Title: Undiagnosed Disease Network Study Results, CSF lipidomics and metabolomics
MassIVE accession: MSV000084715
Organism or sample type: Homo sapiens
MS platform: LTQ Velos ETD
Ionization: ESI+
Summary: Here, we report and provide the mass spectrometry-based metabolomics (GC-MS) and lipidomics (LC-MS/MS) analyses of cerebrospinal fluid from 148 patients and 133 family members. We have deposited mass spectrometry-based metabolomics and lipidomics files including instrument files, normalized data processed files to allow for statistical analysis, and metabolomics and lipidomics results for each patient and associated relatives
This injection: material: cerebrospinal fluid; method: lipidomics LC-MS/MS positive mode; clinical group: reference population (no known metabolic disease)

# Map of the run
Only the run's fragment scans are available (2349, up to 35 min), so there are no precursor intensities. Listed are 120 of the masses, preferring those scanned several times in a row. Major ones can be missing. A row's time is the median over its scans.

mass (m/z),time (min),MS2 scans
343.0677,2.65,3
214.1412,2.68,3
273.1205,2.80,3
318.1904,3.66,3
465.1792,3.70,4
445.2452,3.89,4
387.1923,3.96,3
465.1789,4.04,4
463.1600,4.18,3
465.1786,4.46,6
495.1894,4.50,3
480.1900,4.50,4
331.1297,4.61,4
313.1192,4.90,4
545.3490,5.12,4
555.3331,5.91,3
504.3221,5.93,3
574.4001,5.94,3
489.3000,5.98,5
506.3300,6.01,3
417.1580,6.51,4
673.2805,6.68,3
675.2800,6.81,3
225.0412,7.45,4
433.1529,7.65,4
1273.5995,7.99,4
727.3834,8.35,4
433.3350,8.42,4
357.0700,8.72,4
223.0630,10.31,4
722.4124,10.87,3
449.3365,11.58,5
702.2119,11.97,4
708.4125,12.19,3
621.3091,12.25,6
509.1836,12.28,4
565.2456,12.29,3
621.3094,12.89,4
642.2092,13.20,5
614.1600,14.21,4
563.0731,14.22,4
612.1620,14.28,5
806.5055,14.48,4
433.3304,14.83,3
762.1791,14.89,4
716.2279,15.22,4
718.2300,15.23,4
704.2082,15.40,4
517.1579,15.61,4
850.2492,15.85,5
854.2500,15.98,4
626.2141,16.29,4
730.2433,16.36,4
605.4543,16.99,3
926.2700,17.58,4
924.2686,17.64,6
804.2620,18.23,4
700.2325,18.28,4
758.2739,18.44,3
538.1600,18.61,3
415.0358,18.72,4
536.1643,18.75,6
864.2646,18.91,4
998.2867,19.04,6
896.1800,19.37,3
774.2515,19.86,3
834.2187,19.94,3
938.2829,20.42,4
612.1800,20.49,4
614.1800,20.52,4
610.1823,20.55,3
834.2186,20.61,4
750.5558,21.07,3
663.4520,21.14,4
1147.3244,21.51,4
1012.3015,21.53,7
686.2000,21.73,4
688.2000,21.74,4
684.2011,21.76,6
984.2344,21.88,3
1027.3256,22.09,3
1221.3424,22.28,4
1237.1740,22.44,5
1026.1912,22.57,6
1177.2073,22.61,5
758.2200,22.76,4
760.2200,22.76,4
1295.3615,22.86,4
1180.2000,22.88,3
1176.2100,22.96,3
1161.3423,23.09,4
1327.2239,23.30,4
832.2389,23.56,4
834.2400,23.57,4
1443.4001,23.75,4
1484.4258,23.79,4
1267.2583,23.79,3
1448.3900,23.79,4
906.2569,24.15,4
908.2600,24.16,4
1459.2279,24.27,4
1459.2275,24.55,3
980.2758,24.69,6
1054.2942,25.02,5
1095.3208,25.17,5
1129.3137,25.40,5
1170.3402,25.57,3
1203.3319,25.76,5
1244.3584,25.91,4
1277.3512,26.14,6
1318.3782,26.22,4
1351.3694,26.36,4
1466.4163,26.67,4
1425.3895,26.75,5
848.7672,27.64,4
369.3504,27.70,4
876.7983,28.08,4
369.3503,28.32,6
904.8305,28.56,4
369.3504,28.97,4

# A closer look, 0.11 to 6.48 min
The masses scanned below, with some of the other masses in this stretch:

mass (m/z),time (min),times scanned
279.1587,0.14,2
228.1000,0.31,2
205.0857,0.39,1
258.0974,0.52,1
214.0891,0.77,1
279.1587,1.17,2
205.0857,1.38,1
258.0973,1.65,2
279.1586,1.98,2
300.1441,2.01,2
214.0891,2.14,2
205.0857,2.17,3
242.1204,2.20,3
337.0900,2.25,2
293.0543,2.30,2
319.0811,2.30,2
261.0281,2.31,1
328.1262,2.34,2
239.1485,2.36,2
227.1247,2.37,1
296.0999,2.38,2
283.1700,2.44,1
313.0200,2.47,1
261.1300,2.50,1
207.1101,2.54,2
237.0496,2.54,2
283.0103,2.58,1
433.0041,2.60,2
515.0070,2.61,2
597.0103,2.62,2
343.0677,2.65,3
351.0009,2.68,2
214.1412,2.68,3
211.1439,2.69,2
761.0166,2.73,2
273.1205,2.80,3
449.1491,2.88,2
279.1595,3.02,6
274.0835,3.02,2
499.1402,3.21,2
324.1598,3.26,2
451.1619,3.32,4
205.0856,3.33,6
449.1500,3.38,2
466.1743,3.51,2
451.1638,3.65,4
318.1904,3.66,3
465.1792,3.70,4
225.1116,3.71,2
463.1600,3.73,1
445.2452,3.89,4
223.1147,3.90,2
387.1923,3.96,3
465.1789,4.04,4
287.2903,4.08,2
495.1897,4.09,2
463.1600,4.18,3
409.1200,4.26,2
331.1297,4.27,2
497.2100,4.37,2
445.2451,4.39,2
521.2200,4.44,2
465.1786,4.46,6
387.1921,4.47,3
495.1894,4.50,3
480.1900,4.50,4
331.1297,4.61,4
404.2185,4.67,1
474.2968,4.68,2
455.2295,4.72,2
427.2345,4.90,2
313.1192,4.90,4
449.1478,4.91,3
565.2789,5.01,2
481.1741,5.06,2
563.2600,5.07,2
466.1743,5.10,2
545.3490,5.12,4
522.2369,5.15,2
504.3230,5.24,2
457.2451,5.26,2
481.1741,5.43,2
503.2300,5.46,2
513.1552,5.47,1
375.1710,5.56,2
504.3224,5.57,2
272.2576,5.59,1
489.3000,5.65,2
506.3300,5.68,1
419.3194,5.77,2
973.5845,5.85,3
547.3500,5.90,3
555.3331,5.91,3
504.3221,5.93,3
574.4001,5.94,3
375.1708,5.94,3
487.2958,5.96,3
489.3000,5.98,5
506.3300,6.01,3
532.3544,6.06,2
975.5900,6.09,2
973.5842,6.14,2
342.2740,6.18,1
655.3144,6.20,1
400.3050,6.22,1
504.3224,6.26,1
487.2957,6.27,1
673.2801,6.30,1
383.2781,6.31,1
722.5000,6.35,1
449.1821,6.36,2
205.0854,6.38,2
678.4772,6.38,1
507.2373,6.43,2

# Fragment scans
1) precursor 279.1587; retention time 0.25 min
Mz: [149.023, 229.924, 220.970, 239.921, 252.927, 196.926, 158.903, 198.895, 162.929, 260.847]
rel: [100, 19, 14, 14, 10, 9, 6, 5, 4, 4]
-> Ion C16H23O4+, likely [M+H]+ of C16H22O4; structure open. Likely class: Benzene and substituted derivatives. A better scan would help confirm this.

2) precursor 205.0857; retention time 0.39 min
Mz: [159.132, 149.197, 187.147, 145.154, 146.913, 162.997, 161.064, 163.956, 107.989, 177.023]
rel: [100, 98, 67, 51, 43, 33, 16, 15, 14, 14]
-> Ion formula probably C12H13O3+. A better scan would help confirm this. Much of the strong signal is not assigned to this ion.

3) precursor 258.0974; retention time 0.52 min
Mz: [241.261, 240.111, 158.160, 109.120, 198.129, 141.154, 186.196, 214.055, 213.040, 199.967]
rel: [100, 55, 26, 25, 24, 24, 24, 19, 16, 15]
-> Losses from the precursor: C2H7N to 213.040. No formula scored well. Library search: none.

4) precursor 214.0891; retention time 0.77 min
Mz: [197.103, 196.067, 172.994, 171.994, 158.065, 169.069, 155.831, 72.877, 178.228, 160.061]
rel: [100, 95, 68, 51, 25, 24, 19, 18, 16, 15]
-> No formula scored well. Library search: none.

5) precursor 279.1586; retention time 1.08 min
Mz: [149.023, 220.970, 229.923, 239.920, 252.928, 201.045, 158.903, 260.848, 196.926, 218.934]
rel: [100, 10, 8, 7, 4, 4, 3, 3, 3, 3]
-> Ion C16H23O4+, likely [M+H]+ of C16H22O4; structure open. Likely class: Benzene and substituted derivatives. A better scan would help confirm this.

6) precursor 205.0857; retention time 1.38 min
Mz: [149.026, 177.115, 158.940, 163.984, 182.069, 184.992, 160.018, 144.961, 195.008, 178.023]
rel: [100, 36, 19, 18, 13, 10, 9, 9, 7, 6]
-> Ion formula probably C12H13O3+. A better scan would help confirm this. Much of the strong signal is not assigned to this ion.

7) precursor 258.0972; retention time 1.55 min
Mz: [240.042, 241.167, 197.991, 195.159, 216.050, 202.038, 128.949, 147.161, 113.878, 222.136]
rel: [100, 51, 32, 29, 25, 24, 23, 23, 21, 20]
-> Losses from the precursor: C3H6 to 216.050. No formula scored well. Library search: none.

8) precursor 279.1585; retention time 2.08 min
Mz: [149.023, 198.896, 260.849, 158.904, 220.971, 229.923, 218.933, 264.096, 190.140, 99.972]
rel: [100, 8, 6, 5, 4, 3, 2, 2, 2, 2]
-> Ion C16H23O4+, likely [M+H]+ of C16H22O4; structure open. Likely class: Benzene and substituted derivatives. A better scan would help confirm this.
Candidates for C16H22O4 [M+H]+, with the chance of each: 0.17 Dibutyl phthalate, CCCCOC(=O)c1ccccc1C(=O)OCCCC; 0.05 Diisobutyl phthalate, CC(C)COC(=O)c1ccccc1C(=O)OCC(C)C; 0.05 Octyl hydrogen phthalate, CCCCCCCCOC(=O)c1ccccc1C(=O)O; 0.73 not listed

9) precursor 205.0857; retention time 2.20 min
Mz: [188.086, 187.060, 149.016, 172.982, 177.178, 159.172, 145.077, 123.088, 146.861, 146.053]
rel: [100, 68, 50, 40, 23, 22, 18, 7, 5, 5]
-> Ion formula probably C12H13O3+. A better scan would help confirm this. Much of the strong signal is not assigned to this ion.

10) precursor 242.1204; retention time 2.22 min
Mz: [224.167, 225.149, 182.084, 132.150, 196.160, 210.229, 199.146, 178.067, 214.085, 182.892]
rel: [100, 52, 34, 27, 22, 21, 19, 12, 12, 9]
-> Ion formula probably C12H20NO2S+. A better scan would help confirm this. Much of the strong signal is not assigned to this ion.

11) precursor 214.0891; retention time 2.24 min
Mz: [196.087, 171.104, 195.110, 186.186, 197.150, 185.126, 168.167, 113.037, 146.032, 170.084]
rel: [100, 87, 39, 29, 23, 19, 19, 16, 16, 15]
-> Ion formula probably C10H16NO2S+. A better scan would help confirm this. Much of the strong signal is not assigned to this ion.

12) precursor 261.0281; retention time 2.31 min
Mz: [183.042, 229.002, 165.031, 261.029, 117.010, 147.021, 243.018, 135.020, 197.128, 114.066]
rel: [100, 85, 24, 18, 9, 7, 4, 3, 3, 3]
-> Likely metal adduct ion.

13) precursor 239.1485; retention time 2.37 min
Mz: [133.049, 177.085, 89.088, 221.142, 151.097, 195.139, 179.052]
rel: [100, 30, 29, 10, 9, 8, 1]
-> Ion formula C10H23O6+; adduct and structure open. A better scan would help confirm this. Much of the strong signal is not assigned to this ion.

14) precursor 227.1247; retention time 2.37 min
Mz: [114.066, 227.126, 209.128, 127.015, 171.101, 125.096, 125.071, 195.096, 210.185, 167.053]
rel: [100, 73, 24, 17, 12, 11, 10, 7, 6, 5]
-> The ion at 114.066 would be the monomer if this is a proton-bound dimer. Low-mass fragments fit 171.101 C9H15O3+, 114.066 C4H8N3O+. No formula scored well. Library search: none.

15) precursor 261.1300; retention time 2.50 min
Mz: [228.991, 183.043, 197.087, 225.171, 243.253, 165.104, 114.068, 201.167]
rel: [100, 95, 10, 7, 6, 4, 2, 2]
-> Ion formula C10H22NaO6+; adduct and structure open. This ion alone may not settle the call. Much of the strong signal is not assigned to this ion.

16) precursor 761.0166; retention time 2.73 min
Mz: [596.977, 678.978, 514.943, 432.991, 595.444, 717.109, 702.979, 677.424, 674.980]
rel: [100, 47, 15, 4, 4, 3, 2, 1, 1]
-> Reads as salt cluster ion (C18H27O18Na10+). A better scan would help confirm this.

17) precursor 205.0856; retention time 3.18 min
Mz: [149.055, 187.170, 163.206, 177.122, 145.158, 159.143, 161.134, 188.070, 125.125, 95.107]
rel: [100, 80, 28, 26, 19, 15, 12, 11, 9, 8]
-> Ion formula C12H13O3+; adduct and structure open. A better scan would help confirm this. Much of the strong signal is not assigned to this ion.

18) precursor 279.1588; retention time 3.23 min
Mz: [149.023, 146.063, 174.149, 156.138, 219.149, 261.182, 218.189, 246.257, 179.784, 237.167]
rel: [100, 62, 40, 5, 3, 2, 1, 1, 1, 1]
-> Ion formula C16H23O4+; adduct and structure open. A better scan would help confirm this.

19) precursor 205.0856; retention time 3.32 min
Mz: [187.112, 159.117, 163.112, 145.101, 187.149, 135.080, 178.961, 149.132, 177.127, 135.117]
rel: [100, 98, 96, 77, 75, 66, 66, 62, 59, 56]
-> Ion formula C12H13O3+; adduct and structure open. A better scan would help confirm this.

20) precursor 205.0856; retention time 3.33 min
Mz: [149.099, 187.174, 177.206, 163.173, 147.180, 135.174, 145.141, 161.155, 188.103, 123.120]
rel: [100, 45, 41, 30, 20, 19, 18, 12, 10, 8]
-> Ion formula probably C12H13O3+. A better scan would help confirm this. Much of the strong signal is not assigned to this ion.

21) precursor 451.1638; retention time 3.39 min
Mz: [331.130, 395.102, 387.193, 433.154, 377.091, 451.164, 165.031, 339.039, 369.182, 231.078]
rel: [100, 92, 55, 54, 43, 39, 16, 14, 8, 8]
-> Losses from the precursor: H2O to 433.154, C4H8 to 395.102. Ranked ion formulas (unconfirmed): C19H33O8P2+, score 0.52. The first would be C19H32O8P2 as [M+H]+. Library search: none.

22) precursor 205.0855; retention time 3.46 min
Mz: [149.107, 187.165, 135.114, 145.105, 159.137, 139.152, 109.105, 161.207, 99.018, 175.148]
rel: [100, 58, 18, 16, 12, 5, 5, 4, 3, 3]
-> Ion formula probably C12H13O3+. A better scan would help confirm this. Much of the strong signal is not assigned to this ion.

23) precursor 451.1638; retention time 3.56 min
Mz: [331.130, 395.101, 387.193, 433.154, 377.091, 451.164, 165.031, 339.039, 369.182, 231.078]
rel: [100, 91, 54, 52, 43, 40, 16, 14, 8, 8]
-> Losses from the precursor: H2O to 433.154, C4H8 to 395.101. Ranked ion formulas (unconfirmed): C19H33O8P2+, score 0.54. The first would be C19H32O8P2 as [M+H]+. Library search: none.

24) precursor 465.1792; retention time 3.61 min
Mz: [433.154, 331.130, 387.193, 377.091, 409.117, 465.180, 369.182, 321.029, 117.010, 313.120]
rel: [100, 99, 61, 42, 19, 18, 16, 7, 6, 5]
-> Losses from the precursor: CH4O to 433.154, C4H8 to 409.117. Ranked ion formulas (unconfirmed): C20H35O8P2+, score 0.77. The first would be C20H34O8P2 as [M+H]+. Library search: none.

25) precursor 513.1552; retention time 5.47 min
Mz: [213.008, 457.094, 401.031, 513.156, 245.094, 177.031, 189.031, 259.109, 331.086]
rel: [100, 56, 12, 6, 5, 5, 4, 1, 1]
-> Losses from the precursor: C4H8 to 457.094. Ranked ion formulas (unconfirmed): C26H26N4NaO4S+, score 0.15. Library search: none.

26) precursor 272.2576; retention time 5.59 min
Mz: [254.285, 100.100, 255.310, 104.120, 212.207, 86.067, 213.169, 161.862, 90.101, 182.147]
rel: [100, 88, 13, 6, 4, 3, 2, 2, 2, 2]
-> Ion formula probably C16H34NO2+. Much of the strong signal is not assigned to this ion.

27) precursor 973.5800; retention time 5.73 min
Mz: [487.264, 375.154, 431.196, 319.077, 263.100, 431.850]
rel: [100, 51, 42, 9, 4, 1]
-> Ion formula probably C58H87O8P2+. A better scan would help confirm this.

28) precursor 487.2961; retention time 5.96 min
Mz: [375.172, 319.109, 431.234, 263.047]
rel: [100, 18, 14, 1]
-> Losses from the precursor: C4H8 to 431.234. [M+H]+ of C29H43O4P; best candidate, uncertain: CC(C)(C)c1cc2c(c(C(C)(C)C)c1)OP(=O)(O)Oc1c(cc(C(C)(C)C)cc1C(C)(C)C)C2. Likely class: Organic phosphoric acids and derivatives.
Candidates for C29H43O4P [M+H]+, with the chance of each: 0.54 CC(C)(C)c1cc2c(c(C(C)(C)C)c1)OP(=O)(O)Oc1c(cc(C(C)(C)C)cc1C(C)(C)C)C2; 0.04 CC(C)(C)c1ccc2c(C(C)(C)C)c1Cc1c(C(C)(C)C)ccc(c1C(C)(C)C)OP(=O)(O)O2; 0.04 COP1(=O)Oc2c(cc(C(C)(C)C)cc2C(C)(C)C)-c2cc(C(C)(C)C)cc(C(C)(C)C)c2O1; 0.04 CC(C)(C)c1cc2c(c(C(C)(C)C)c1)Cc1c(cc(C(C)(C)C)cc1C(C)(C)C)OP(=O)(O)O2; 0.34 not listed

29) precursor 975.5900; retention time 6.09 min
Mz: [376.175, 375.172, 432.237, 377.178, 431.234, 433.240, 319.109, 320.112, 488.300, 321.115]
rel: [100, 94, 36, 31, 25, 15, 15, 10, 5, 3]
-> Ion formula probably C58H87O8P2+. What was isolated is the M+2 isotope of that ion.

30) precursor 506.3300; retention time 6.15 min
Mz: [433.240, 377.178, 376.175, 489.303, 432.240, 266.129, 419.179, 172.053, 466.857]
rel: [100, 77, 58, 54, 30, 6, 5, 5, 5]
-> Losses from the precursor: NH3 to 489.303. Ion formula probably C29H47NO4P+. What was isolated is the M+2 isotope of that ion.

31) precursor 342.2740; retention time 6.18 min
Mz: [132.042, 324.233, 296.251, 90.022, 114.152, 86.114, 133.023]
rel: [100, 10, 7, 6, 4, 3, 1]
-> Ion formula C18H36N3O3+; adduct and structure open. A better scan would help confirm this.

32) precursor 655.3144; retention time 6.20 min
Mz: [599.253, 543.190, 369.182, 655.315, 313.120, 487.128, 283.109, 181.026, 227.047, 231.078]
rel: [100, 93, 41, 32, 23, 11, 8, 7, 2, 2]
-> Losses from the precursor: C4H8 to 599.253. Ranked ion formulas (unconfirmed): C33H53O9P2+, score 0.31; C38H49NaO6P+, score 0.08. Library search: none.

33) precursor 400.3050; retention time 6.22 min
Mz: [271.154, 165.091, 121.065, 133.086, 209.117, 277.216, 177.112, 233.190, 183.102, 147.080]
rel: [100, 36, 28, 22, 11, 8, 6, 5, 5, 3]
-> [M+NH4]+ of C22H38O5; best candidate, uncertain: Triton X-45(n=4), CC(C)(C)CC(C)(C)c1ccc(OCCOCCOCCOCCO)cc1.
Candidates for C22H38O5 [M+NH4]+, with the chance of each: 0.64 Triton X-45(n=4), CC(C)(C)CC(C)(C)c1ccc(OCCOCCOCCOCCO)cc1; 0.04 CCCCCC(C)(C)c1ccc(OCCOCCOCCOCCO)cc1; 0.32 not listed

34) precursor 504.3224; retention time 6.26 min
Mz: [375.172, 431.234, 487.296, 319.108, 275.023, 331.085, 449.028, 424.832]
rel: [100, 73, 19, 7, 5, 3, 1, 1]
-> Losses from the precursor: NH3 to 487.296. Ion formula probably C29H47NO4P+.
Candidates for C29H43O4P [M+NH4]+, with the chance of each: 0.47 CC(C)(C)c1cc2c(c(C(C)(C)C)c1)OP(=O)(O)Oc1c(cc(C(C)(C)C)cc1C(C)(C)C)C2; 0.53 not listed

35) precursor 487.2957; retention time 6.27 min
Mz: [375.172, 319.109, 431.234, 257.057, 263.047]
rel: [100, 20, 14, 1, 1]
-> Losses from the precursor: C4H8 to 431.234. [M+H]+ of C29H43O4P; best candidate, uncertain: CC(C)(C)c1cc2c(c(C(C)(C)C)c1)OP(=O)(O)Oc1c(cc(C(C)(C)C)cc1C(C)(C)C)C2. Likely class: Organic phosphoric acids and derivatives.
Candidates for C29H43O4P [M+H]+, with the chance of each: 0.54 CC(C)(C)c1cc2c(c(C(C)(C)C)c1)OP(=O)(O)Oc1c(cc(C(C)(C)C)cc1C(C)(C)C)C2; 0.04 CC(C)(C)c1ccc2c(C(C)(C)C)c1Cc1c(C(C)(C)C)ccc(c1C(C)(C)C)OP(=O)(O)O2; 0.04 COP1(=O)Oc2c(cc(C(C)(C)C)cc2C(C)(C)C)-c2cc(C(C)(C)C)cc(C(C)(C)C)c2O1; 0.04 CC(C)(C)c1cc2c(c(C(C)(C)C)c1)Cc1c(cc(C(C)(C)C)cc1C(C)(C)C)OP(=O)(O)O2; 0.34 not listed

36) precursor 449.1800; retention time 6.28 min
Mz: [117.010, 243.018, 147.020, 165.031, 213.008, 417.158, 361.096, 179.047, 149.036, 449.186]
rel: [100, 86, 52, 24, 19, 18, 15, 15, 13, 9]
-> Ranked ion formulas (unconfirmed): C20H31N2NaO6P+, score 0.48. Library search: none.

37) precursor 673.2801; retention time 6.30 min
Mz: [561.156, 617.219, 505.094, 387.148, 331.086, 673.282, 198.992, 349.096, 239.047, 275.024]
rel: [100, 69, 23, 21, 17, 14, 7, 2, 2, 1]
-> Losses from the precursor: C4H8 to 617.219. Ranked ion formulas (unconfirmed): C33H46NaO13+, score 0.19. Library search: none.

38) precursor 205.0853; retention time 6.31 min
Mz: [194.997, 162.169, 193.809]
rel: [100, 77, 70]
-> Ion formula probably C12H13O3+.

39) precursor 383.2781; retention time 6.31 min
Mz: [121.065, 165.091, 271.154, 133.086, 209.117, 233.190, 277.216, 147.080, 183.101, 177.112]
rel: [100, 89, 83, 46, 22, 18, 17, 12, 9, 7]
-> [M+H]+ of C22H38O5, probably Triton X-45(n=4), CC(C)(C)CC(C)(C)c1ccc(OCCOCCOCCOCCO)cc1. Likely class: Benzene and substituted derivatives.
Candidates for C22H38O5 [M+H]+, with the chance of each: 0.75 Triton X-45(n=4), CC(C)(C)CC(C)(C)c1ccc(OCCOCCOCCOCCO)cc1; 0.25 not listed

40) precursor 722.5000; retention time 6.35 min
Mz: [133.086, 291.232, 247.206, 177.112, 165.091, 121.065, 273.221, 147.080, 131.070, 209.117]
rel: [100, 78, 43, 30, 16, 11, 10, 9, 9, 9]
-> Tentatively CCCCCCCCCc1ccc(OCCOCCOCCOCCOCCOCCOCCOCCOCCOCCOCCO)cc1 or a related isomer (C37H68O12, [M+NH4]+). Likely class: Phenol ethers.
Candidates for C37H68O12 [M+NH4]+, with the chance of each: 0.39 CCCCCCCCCc1ccc(OCCOCCOCCOCCOCCOCCOCCOCCOCCOCCOCCO)cc1; 0.05 CCCCCCC(C)(C)c1ccc(OCCOCCOCCOCCOCCOCCOCCOCCOCCOCCOCCO)cc1; 0.05 CCC(C)CCC(CC)c1ccc(OCCOCCOCCOCCOCCOCCOCCOCCOCCOCCOCCO)cc1; 0.04 CCCCCC(C)(CC)c1ccc(OCCOCCOCCOCCOCCOCCOCCOCCOCCOCCOCCO)cc1; 0.47 not listed

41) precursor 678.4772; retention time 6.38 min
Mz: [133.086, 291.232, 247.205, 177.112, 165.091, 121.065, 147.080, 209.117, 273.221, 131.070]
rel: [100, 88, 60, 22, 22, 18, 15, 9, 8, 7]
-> Tentatively CCCCCCCCCc1ccc(OCCOCCOCCOCCOCCOCCOCCOCCOCCOCCO)cc1 or a related isomer (C35H64O11, [M+NH4]+). Likely class: Phenol ethers.
Candidates for C35H64O11 [M+NH4]+, with the chance of each: 0.34 CCCCCCCCCc1ccc(OCCOCCOCCOCCOCCOCCOCCOCCOCCOCCO)cc1; 0.06 CC(C)CC(C)CC(C)c1ccc(OCCOCCOCCOCCOCCOCCOCCOCCOCCOCCO)cc1; 0.06 CCC(C)CCC(CC)c1ccc(OCCOCCOCCOCCOCCOCCOCCOCCOCCOCCO)cc1; 0.04 CCCCCCC(C)(C)c1ccc(OCCOCCOCCOCCOCCOCCOCCOCCOCCOCCO)cc1; 0.03 CC(C)CCCCCCc1ccc(OCCOCCOCCOCCOCCOCCOCCOCCOCCOCCO)cc1; 0.47 not listed

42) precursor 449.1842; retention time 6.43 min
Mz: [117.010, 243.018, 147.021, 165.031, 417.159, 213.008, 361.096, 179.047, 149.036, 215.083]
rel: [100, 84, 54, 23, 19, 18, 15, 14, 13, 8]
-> Losses from the precursor: CH4O to 417.159. Ion formula probably C20H35O7P2+.

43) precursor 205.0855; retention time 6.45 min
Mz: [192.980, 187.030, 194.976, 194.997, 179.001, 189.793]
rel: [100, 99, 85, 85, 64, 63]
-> Ion formula C12H13O3+; adduct and structure open. A better scan would help confirm this.

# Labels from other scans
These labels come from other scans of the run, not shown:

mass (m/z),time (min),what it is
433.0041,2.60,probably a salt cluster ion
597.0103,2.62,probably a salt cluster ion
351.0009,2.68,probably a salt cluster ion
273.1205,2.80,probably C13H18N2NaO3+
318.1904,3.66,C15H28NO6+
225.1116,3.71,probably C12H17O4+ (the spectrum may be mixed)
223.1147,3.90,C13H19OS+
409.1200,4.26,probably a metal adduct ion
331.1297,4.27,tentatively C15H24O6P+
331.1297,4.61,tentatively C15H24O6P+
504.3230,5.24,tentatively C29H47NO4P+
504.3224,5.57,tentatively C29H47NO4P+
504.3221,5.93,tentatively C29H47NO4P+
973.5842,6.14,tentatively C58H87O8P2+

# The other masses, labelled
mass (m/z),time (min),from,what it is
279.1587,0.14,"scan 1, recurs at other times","probably C16H22O4 [M+H]+ (perhaps background, or a peak's tail)"
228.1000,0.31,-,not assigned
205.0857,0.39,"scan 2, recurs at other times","tentatively C12H13O3+ (the spectrum may be mixed) (perhaps background, or a peak's tail)"
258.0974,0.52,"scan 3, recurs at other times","not assigned (perhaps background, or a peak's tail)"
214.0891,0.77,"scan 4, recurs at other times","not assigned (perhaps background, or a peak's tail)"
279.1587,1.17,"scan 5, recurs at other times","probably C16H22O4 [M+H]+ (perhaps background, or a peak's tail)"
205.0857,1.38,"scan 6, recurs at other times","tentatively C12H13O3+ (the spectrum may be mixed) (perhaps background, or a peak's tail)"
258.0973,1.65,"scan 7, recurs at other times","not assigned (perhaps background, or a peak's tail)"
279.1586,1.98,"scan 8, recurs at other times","probably C16H22O4 [M+H]+ (perhaps background, or a peak's tail)"
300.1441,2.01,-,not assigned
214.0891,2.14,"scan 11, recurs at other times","tentatively C10H16NO2S+ (the spectrum may be mixed) (perhaps background, or a peak's tail)"
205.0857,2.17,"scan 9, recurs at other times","tentatively C12H13O3+ (the spectrum may be mixed) (perhaps background, or a peak's tail)"
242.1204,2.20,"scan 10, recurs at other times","tentatively C12H20NO2S+ (the spectrum may be mixed) (perhaps background, or a peak's tail)"
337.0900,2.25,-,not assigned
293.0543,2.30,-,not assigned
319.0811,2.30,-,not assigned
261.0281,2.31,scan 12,probably a metal adduct ion
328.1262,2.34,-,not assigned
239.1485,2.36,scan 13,probably C10H23O6+ (the spectrum may be mixed)
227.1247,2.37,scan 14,not assigned
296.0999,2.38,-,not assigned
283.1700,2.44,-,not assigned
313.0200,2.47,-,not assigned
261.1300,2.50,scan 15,probably C10H22NaO6+ (the spectrum may be mixed)
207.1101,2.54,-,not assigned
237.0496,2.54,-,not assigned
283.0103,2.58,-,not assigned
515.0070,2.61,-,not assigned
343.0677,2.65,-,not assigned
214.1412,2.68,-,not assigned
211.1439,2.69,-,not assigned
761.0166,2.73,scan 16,probably a salt cluster ion
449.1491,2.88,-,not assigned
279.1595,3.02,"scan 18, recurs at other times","probably C16H23O4+ (perhaps background, or a peak's tail)"
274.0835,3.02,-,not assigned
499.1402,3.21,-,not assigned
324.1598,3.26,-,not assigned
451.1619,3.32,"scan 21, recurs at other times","not assigned (perhaps background, or a peak's tail)"
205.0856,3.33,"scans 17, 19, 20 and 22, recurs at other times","probably C12H13O3+ (the spectrum may be mixed) (perhaps background, or a peak's tail)"
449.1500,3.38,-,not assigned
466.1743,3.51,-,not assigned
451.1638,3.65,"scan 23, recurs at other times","not assigned (perhaps background, or a peak's tail)"
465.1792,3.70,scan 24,not assigned
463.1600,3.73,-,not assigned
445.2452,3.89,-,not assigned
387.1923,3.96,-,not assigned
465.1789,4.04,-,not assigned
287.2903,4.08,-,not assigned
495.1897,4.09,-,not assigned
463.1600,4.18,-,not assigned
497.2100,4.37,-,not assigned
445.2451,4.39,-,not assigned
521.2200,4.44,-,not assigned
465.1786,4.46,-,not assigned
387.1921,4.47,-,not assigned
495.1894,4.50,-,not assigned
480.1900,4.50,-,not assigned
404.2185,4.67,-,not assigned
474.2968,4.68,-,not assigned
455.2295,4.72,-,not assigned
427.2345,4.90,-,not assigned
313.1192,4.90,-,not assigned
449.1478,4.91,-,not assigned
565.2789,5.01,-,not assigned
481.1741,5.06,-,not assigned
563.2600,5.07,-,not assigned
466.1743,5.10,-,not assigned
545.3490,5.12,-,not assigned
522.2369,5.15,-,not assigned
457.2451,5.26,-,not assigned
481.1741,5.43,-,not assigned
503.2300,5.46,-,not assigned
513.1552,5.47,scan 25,not assigned
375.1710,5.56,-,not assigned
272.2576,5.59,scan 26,tentatively C16H34NO2+ (the spectrum may be mixed)
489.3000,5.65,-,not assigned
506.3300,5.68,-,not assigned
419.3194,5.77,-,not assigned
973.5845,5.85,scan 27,tentatively C58H87O8P2+
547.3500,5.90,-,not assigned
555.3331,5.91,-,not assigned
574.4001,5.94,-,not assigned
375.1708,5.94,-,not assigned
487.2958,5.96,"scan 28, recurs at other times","tentatively CC(C)(C)c1cc2c(c(C(C)(C)C)c1)OP(=O)(O)Oc1c(cc(C(C)(C)C)cc1C(C)(C)C)C2, C29H43O4P [M+H]+, usually a lab contaminant (perhaps background, or a peak's tail)"
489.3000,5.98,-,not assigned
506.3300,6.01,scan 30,perhaps an isotope peak of C29H47NO4P+
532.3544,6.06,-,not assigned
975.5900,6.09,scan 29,perhaps an isotope peak of C58H87O8P2+
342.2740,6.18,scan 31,probably C18H36N3O3+
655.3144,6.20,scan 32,not assigned
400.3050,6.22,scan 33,"tentatively Triton X-45(n=4), C22H38O5 [M+NH4]+, usually a lab contaminant"
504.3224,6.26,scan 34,tentatively C29H47NO4P+
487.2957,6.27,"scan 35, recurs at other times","tentatively CC(C)(C)c1cc2c(c(C(C)(C)C)c1)OP(=O)(O)Oc1c(cc(C(C)(C)C)cc1C(C)(C)C)C2, C29H43O4P [M+H]+, usually a lab contaminant (perhaps background, or a peak's tail)"
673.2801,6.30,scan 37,not assigned
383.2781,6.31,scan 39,"likely Triton X-45(n=4), C22H38O5 [M+H]+, usually a lab contaminant"
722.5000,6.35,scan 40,"tentatively CCCCCCCCCc1ccc(OCCOCCOCCOCCOCCOCCOCCOCCOCCOCCOCCO)cc1 or an isomer, C37H68O12 [M+NH4]+, usually a lab contaminant"
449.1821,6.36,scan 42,tentatively C20H35O7P2+
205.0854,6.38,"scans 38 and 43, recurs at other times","tentatively C12H13O3+ (perhaps background, or a peak's tail)"
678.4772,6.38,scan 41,"tentatively CCCCCCCCCc1ccc(OCCOCCOCCOCCOCCOCCOCCOCCOCCOCCO)cc1 or an isomer, C35H64O11 [M+NH4]+, usually a lab contaminant"
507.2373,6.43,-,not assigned